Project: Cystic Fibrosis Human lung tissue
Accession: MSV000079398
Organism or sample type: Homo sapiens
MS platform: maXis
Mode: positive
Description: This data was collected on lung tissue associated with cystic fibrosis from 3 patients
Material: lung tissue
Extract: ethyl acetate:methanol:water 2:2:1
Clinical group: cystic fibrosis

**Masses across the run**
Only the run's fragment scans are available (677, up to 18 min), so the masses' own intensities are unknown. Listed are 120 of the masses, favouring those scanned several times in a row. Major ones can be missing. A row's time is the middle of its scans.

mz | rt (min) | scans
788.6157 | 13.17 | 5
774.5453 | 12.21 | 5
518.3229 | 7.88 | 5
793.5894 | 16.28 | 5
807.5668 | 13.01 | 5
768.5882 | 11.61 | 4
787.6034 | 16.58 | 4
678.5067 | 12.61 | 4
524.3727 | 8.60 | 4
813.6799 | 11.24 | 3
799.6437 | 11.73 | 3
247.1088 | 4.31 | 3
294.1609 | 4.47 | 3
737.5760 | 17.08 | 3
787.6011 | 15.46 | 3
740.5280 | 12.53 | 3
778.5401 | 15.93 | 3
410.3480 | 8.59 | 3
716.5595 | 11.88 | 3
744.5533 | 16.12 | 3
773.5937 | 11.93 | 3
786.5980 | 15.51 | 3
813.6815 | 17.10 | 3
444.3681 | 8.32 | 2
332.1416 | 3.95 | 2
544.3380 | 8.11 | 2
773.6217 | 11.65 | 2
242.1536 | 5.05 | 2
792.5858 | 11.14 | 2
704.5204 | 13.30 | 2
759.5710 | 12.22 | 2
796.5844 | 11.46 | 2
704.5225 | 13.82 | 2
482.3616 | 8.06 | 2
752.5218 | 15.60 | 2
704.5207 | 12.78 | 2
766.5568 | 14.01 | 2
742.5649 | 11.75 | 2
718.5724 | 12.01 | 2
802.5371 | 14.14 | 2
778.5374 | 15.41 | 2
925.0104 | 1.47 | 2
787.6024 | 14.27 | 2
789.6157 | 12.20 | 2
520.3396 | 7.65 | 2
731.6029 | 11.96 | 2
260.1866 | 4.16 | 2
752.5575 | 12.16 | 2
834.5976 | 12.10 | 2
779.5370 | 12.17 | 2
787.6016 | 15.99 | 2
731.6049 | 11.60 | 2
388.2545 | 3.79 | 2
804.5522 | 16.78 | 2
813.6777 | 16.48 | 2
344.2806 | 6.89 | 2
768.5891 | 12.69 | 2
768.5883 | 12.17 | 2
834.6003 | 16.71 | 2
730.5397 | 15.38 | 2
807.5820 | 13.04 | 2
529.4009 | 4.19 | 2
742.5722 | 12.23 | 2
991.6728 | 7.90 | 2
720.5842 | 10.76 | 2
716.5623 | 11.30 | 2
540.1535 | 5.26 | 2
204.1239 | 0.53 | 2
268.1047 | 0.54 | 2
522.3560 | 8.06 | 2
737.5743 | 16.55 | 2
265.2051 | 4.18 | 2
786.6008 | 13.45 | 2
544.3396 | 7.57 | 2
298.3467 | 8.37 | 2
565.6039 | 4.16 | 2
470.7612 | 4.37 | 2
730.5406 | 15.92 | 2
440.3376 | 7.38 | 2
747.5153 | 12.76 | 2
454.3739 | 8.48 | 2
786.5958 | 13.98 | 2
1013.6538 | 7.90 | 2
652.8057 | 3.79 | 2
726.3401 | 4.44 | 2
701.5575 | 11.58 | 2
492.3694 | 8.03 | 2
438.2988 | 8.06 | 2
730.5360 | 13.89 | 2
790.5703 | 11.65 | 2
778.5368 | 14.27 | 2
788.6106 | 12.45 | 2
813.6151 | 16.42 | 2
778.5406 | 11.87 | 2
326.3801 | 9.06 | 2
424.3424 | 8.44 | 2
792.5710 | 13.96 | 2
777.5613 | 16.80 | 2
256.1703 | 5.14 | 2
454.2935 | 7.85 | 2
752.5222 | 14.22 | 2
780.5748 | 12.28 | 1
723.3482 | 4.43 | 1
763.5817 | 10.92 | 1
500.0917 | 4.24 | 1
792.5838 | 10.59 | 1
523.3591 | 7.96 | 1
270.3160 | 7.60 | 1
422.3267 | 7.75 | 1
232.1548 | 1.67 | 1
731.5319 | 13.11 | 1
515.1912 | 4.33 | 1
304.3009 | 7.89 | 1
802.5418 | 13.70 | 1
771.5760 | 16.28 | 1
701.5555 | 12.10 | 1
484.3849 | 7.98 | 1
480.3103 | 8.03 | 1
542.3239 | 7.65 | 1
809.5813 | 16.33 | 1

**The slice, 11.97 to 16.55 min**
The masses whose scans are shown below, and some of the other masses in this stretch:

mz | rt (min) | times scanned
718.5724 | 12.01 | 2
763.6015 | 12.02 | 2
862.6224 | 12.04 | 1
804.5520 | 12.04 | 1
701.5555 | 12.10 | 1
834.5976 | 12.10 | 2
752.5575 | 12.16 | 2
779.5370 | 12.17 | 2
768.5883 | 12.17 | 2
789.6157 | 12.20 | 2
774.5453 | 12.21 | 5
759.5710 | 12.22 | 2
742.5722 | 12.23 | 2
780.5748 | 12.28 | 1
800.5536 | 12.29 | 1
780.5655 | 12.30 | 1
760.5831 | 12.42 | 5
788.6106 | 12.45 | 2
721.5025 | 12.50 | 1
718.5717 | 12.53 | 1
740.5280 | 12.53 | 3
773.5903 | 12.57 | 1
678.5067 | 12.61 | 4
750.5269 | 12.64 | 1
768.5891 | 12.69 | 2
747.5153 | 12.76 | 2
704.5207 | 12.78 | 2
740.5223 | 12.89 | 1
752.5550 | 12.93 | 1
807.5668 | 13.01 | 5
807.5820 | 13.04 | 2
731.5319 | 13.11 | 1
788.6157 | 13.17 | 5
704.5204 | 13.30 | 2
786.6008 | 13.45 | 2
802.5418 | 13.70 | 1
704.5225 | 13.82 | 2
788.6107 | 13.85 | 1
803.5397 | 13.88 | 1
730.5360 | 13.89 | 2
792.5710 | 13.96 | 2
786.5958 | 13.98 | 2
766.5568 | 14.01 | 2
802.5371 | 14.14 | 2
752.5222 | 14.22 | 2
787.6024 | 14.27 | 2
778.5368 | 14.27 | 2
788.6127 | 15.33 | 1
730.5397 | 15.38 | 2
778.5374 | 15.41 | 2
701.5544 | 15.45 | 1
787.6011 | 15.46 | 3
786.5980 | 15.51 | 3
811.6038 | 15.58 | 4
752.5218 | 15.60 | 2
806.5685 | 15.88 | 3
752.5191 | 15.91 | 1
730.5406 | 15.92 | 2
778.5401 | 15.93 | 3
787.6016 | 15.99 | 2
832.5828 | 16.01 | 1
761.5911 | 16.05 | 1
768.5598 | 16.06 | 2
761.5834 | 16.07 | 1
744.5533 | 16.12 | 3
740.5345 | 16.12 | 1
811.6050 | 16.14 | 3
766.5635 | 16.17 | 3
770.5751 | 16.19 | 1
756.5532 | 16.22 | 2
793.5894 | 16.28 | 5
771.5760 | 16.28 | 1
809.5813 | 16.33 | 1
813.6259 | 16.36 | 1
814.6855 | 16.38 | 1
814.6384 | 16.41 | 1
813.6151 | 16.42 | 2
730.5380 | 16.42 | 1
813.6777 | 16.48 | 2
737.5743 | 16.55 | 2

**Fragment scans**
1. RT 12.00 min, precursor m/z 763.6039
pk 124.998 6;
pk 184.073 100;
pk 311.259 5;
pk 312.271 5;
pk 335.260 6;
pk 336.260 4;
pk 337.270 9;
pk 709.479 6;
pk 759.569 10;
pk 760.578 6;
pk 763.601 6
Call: Tentatively the lipid PC 34:0 (C42H84NO8P, [M+H]+). What was isolated is the M+1 isotope of that ion. (p = 0.66)

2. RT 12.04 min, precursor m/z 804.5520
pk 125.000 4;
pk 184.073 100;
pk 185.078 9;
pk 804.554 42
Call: Likely the lipid PC 38:7 (C46H78NO8P, [M+H]+). This scan alone may not settle the call. (p = 0.88)

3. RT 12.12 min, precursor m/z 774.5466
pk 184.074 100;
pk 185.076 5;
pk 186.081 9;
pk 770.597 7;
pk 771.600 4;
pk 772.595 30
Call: Best ion formula, uncertain: C45H77NO7P+. (p = 0.80) Class: Glycerophospholipids.

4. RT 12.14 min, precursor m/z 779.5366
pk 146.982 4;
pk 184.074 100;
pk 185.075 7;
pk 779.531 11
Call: Likely the lipid PC 36:6 (C44H76NO8P, [M+H]+). What was isolated is the M+1 isotope of that ion. (p = 0.83)

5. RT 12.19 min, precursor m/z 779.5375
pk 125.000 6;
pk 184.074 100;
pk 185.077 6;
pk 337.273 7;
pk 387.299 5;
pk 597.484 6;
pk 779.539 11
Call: Likely the lipid PC 36:6 (C44H76NO8P, [M+H]+). What was isolated is the M+1 isotope of that ion. (p = 0.82)

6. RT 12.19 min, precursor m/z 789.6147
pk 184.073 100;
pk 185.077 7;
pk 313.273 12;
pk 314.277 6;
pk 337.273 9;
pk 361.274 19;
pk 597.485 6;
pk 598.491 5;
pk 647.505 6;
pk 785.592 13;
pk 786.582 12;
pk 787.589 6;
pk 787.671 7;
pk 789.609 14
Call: C43H86N2O8P+; most likely C43H82NO8P as [M+NH4]+. No structure assigned. (p = 0.76).
Annotated peaks: 313.273 C19H37O3+; 337.273 C21H37O3+; 647.505 C36H72O7P+; 789.609 C43H86N2O8P+ (precursor)

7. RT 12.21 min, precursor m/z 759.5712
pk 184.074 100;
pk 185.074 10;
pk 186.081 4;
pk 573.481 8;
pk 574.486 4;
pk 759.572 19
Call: [M+H]+ of PC 34:2, C42H80NO8P. What was isolated is the M+1 isotope of that ion. (p = 0.90)

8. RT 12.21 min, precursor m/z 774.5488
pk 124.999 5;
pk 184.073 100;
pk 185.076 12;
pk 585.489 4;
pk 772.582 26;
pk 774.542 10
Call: Best ion formula, uncertain: C45H77NO7P+.
Annotated peaks: 585.489 C38H65O4+; 774.542 C45H77NO7P+ (precursor)

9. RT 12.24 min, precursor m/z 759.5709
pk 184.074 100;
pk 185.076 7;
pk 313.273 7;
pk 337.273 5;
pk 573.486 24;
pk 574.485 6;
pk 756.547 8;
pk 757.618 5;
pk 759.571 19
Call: Likely the lipid PC 34:2 (C42H80NO8P, [M+H]+). What was isolated is the M+1 isotope of that ion. (p = 0.82)

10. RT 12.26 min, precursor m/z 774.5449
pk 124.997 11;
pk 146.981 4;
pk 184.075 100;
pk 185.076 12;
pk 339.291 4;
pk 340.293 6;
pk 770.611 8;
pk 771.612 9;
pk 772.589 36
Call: Best ion formula, uncertain: C45H77NO7P+. This scan alone may not settle the call. (p = 0.66).
Annotated peaks: 339.291 C21H39O3+

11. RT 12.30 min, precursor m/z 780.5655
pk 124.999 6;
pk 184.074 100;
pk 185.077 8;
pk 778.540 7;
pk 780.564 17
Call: Tentatively the lipid SM 38:7;O3 (C43H75N2O7P, [M+NH4]+). This scan alone may not settle the call. (p = 0.58)

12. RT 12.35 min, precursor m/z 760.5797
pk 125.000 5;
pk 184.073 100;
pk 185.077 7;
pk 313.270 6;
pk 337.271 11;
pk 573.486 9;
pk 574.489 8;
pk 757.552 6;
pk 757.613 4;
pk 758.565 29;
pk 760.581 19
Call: C42H83NO8P+; most likely C42H82NO8P as [M+H]+. No structure assigned. (p = 0.83). Class: Glycerophospholipids. This scan alone may not settle the call.
Annotated peaks: 337.271 C21H37O3+; 760.581 C42H83NO8P+ (precursor)

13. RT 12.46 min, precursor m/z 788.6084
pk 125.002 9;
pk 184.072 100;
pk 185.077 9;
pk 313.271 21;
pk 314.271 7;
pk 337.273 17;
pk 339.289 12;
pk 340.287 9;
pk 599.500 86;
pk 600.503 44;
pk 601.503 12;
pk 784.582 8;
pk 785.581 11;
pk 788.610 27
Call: Best ion formula, uncertain: C44H85NO8P+. What was isolated is the M+2 isotope of that ion. (p = 0.50)

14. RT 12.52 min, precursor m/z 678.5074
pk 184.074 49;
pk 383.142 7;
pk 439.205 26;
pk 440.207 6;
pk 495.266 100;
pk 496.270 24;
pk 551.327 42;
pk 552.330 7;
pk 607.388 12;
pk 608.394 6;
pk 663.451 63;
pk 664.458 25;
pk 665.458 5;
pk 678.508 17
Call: Composition C36H73NO8P+; not identified further. Some main peaks are unassigned, so the spectrum may be mixed.

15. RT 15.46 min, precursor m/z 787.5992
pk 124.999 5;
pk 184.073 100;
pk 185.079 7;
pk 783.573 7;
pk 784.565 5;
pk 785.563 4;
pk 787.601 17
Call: Best ion formula, uncertain: C44H85NO8P+. What was isolated is the M+1 isotope of that ion. (p = 0.54)

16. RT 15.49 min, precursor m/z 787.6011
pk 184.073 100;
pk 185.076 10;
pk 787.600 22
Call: Best ion formula, uncertain: C44H85NO8P+. (p = 0.86) Class: Glycerophospholipids. What was isolated is the M+1 isotope of that ion.

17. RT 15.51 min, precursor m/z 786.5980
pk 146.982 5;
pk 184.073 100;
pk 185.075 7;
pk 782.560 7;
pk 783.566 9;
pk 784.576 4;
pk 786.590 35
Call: Best ion formula, uncertain: C44H85NO8P+. This scan alone may not settle the call. (p = 0.80)

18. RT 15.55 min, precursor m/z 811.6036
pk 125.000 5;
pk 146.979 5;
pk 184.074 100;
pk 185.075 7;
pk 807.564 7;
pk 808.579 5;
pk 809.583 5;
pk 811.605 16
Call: Likely the lipid PC 38:4 (C46H84NO8P, [M+H]+). What was isolated is the M+1 isotope of that ion. (p = 0.89)

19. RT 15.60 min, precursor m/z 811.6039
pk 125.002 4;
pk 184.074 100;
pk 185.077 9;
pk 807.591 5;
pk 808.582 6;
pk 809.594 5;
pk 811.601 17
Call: Likely the lipid PC 38:4 (C46H84NO8P, [M+H]+). What was isolated is the M+1 isotope of that ion. (p = 0.89)

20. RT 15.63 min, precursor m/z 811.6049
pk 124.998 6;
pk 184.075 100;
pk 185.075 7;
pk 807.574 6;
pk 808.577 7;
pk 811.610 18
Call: Likely the lipid PC 38:4 (C46H84NO8P, [M+H]+). What was isolated is the M+1 isotope of that ion. (p = 0.88)

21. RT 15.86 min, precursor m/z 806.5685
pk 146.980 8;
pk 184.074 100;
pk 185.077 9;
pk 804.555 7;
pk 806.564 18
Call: C46H81NO8P+; most likely C46H80NO8P as [M+H]+. No structure assigned. This scan alone may not settle the call. (p = 0.86)

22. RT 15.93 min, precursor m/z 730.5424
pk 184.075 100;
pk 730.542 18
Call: PC 32:2, C40H76NO8P, [M+H]+; phosphatidylcholine by its class-specific fragments.

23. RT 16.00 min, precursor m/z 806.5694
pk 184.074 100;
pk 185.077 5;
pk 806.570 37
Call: C46H81NO8P+; most likely C46H80NO8P as [M+H]+. No structure assigned. (p = 0.94)

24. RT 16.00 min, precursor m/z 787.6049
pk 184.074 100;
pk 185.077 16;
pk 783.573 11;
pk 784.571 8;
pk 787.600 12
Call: Composition C44H85NO8P+; not identified further. (p = 0.95) Class: Glycerophospholipids. What was isolated is the M+1 isotope of that ion.

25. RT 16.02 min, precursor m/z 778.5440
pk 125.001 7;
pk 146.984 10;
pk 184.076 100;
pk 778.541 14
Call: C44H77NO8P+; most likely C44H76NO8P as [M+H]+. No structure assigned. (p = 0.96). Class: Glycerophospholipids.
Annotated peaks: 146.984 C4H4O4P+; 778.541 C44H77NO8P+ (precursor)

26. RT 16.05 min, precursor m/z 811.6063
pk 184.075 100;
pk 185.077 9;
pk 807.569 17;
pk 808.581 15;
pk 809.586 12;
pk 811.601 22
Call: Likely the lipid PC 38:4 (C46H84NO8P, [M+H]+). What was isolated is the M+1 isotope of that ion. (p = 0.85)

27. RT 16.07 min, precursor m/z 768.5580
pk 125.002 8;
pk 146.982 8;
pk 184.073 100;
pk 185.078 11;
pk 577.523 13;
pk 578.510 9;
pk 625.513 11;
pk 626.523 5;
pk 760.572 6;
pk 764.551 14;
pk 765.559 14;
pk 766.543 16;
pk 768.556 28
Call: Best ion formula, uncertain: C43H79NO8P+.
Annotated peaks: 577.523 C37H69O4+; 626.523 C37H73NO4P+; 768.556 C43H79NO8P+ (precursor)

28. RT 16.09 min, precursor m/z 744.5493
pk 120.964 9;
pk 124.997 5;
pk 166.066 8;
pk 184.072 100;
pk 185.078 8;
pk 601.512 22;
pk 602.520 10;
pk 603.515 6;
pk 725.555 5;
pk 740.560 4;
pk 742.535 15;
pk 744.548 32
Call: C41H79NO8P+; most likely C41H78NO8P as [M+H]+. No structure assigned. (p = 0.97). Class: Glycerophospholipids.
Annotated peaks: 166.066 C12H8N+; 744.548 C41H79NO8P+ (precursor)

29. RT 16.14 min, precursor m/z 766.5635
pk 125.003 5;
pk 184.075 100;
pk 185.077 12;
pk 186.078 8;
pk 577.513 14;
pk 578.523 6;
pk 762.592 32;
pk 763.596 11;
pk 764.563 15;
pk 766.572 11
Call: C40H81NO10P+; most likely C40H80NO10P as [M+H]+. No structure assigned. (p = 0.78). Class: Glycerophospholipids. This scan alone may not settle the call.
Annotated peaks: 578.523 C33H73NO4P+

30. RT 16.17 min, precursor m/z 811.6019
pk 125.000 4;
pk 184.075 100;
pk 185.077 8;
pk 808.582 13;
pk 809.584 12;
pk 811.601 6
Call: Likely the lipid PC 38:4 (C46H84NO8P, [M+H]+). What was isolated is the M+1 isotope of that ion. (p = 0.85)

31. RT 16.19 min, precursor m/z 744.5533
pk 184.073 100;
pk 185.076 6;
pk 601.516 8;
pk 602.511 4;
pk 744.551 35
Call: Composition C41H79NO8P+; not identified further. (p = 1.00). Class: Glycerophospholipids.
Annotated peaks: 601.516 C39H69O4+; 602.511 C38H68NO4+; 744.551 C41H79NO8P+ (precursor)

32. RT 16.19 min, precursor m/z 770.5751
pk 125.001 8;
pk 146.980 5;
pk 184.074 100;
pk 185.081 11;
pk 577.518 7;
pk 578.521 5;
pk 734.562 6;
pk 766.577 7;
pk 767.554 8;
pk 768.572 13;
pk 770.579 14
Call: C43H81NO8P+; most likely C43H80NO8P as [M+H]+. No structure assigned. (p = 0.93). Class: Glycerophospholipids.
Annotated peaks: 577.518 C37H69O4+

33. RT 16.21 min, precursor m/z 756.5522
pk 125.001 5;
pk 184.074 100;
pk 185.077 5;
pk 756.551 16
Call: C42H79NO8P+; most likely C42H78NO8P as [M+H]+. No structure assigned. (p = 0.98) Class: Glycerophospholipids.

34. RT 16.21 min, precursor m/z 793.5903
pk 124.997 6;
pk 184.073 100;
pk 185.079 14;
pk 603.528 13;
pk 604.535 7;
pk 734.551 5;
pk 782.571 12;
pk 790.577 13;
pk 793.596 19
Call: Best ion formula, uncertain: C46H83NO7P+. What was isolated is the M+1 isotope of that ion. (p = 0.55)

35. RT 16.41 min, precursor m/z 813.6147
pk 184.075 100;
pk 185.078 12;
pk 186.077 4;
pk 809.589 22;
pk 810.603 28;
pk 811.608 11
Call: C45H86N2O8P+; most likely C45H82NO8P as [M+NH4]+. No structure assigned. This scan alone may not settle the call. (p = 0.71)

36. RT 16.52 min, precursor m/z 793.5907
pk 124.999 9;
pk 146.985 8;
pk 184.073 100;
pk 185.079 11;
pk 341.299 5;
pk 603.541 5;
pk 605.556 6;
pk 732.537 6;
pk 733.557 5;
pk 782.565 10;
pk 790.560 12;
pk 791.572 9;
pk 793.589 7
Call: Tentatively the lipid PC O-38:6 (C46H82NO7P, [M+H]+). What was isolated is the M+1 isotope of that ion. (p = 0.61)

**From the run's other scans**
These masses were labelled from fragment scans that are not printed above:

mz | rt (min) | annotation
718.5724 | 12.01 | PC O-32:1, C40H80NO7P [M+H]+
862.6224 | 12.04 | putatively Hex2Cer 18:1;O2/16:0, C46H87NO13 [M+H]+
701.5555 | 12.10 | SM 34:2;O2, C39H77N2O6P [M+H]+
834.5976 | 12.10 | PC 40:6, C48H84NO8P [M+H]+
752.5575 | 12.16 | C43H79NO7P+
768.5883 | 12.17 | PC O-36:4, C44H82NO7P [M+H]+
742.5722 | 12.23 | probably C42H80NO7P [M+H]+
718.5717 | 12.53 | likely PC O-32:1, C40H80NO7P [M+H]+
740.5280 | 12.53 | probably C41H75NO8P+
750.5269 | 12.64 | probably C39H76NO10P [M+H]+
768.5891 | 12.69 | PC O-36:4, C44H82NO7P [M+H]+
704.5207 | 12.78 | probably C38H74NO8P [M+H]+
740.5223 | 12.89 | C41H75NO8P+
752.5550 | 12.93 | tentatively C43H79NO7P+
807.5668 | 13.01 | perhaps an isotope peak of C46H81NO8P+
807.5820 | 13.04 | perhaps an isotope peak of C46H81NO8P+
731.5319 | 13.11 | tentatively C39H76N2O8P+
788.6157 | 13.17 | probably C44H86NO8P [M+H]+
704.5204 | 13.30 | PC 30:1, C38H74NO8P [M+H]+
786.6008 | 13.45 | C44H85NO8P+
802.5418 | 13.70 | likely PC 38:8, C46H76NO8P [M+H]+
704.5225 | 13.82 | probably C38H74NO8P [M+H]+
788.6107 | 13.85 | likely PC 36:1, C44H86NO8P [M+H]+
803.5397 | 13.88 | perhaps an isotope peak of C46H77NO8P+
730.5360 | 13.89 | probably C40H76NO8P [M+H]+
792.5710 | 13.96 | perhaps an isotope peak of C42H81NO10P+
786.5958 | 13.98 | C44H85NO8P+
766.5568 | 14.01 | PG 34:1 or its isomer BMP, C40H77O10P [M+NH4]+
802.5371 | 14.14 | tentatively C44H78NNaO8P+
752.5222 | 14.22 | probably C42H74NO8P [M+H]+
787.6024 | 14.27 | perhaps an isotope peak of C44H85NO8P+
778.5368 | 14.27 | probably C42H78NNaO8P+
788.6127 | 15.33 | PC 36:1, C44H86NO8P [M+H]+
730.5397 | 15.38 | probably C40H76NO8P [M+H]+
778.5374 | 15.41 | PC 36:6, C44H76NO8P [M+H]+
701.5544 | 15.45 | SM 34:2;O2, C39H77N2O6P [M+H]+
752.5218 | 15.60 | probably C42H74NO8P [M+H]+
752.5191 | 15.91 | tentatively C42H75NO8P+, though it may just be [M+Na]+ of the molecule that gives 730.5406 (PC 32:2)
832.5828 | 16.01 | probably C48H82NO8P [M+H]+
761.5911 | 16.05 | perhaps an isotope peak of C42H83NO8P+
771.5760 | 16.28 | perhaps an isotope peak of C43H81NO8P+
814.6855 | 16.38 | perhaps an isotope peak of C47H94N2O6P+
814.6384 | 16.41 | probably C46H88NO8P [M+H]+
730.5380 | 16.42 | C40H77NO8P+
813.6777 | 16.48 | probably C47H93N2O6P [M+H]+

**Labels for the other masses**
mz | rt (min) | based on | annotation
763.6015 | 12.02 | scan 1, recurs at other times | perhaps an isotope peak of C42H85NO8P+ (perhaps background, or a peak's tail)
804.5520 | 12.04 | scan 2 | likely PC 38:7, C46H78NO8P [M+H]+
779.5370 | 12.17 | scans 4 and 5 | perhaps an isotope peak of C44H77NO8P+
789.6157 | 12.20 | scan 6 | probably C43H82NO8P [M+NH4]+
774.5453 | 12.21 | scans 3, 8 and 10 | tentatively C45H77NO7P+
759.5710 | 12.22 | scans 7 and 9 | perhaps an isotope peak of C42H81NO8P+
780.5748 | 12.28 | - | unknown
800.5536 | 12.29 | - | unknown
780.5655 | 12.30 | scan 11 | tentatively SM 38:7;O3, C43H75N2O7P [M+NH4]+
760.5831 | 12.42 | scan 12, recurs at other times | probably C42H82NO8P [M+H]+ (perhaps background, or a peak's tail)
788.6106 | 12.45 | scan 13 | perhaps an isotope peak of C44H85NO8P+
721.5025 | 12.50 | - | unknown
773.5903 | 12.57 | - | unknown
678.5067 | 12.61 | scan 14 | probably C36H73NO8P+ (the spectrum may be mixed)
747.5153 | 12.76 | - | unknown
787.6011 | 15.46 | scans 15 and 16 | perhaps an isotope peak of C44H85NO8P+
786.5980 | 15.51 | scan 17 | tentatively C44H85NO8P+
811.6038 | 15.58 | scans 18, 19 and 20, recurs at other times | perhaps an isotope peak of C46H85NO8P+ (perhaps background, or a peak's tail)
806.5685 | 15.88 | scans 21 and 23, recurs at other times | probably C46H80NO8P [M+H]+ (perhaps background, or a peak's tail)
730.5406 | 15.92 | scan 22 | PC 32:2, C40H76NO8P [M+H]+
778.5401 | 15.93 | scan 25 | probably C44H76NO8P [M+H]+
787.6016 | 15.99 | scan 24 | perhaps an isotope peak of C44H85NO8P+
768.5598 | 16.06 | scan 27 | tentatively C43H79NO8P+
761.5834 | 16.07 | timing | probably [M+NH4]+ of the molecule that gives 744.5533 (C41H78NO8P)
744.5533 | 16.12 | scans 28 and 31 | probably C41H78NO8P [M+H]+
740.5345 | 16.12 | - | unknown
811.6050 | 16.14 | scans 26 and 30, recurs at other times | perhaps an isotope peak of C46H85NO8P+ (perhaps background, or a peak's tail)
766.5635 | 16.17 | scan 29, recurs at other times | probably C40H80NO10P [M+H]+ (perhaps background, or a peak's tail)
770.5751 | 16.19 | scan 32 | probably C43H80NO8P [M+H]+
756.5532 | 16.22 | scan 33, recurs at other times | probably C42H78NO8P [M+H]+ (perhaps background, or a peak's tail)
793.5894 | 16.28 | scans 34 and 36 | perhaps an isotope peak of C46H83NO7P+
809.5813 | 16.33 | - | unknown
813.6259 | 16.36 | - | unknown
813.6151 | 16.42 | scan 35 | probably C45H82NO8P [M+NH4]+
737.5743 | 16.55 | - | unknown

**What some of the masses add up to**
- At 16.12 min, 2 masses probably come from one molecule, C41H78NO8P: 744.5533 [M+H]+ and 761.5834 [M+NH4]+.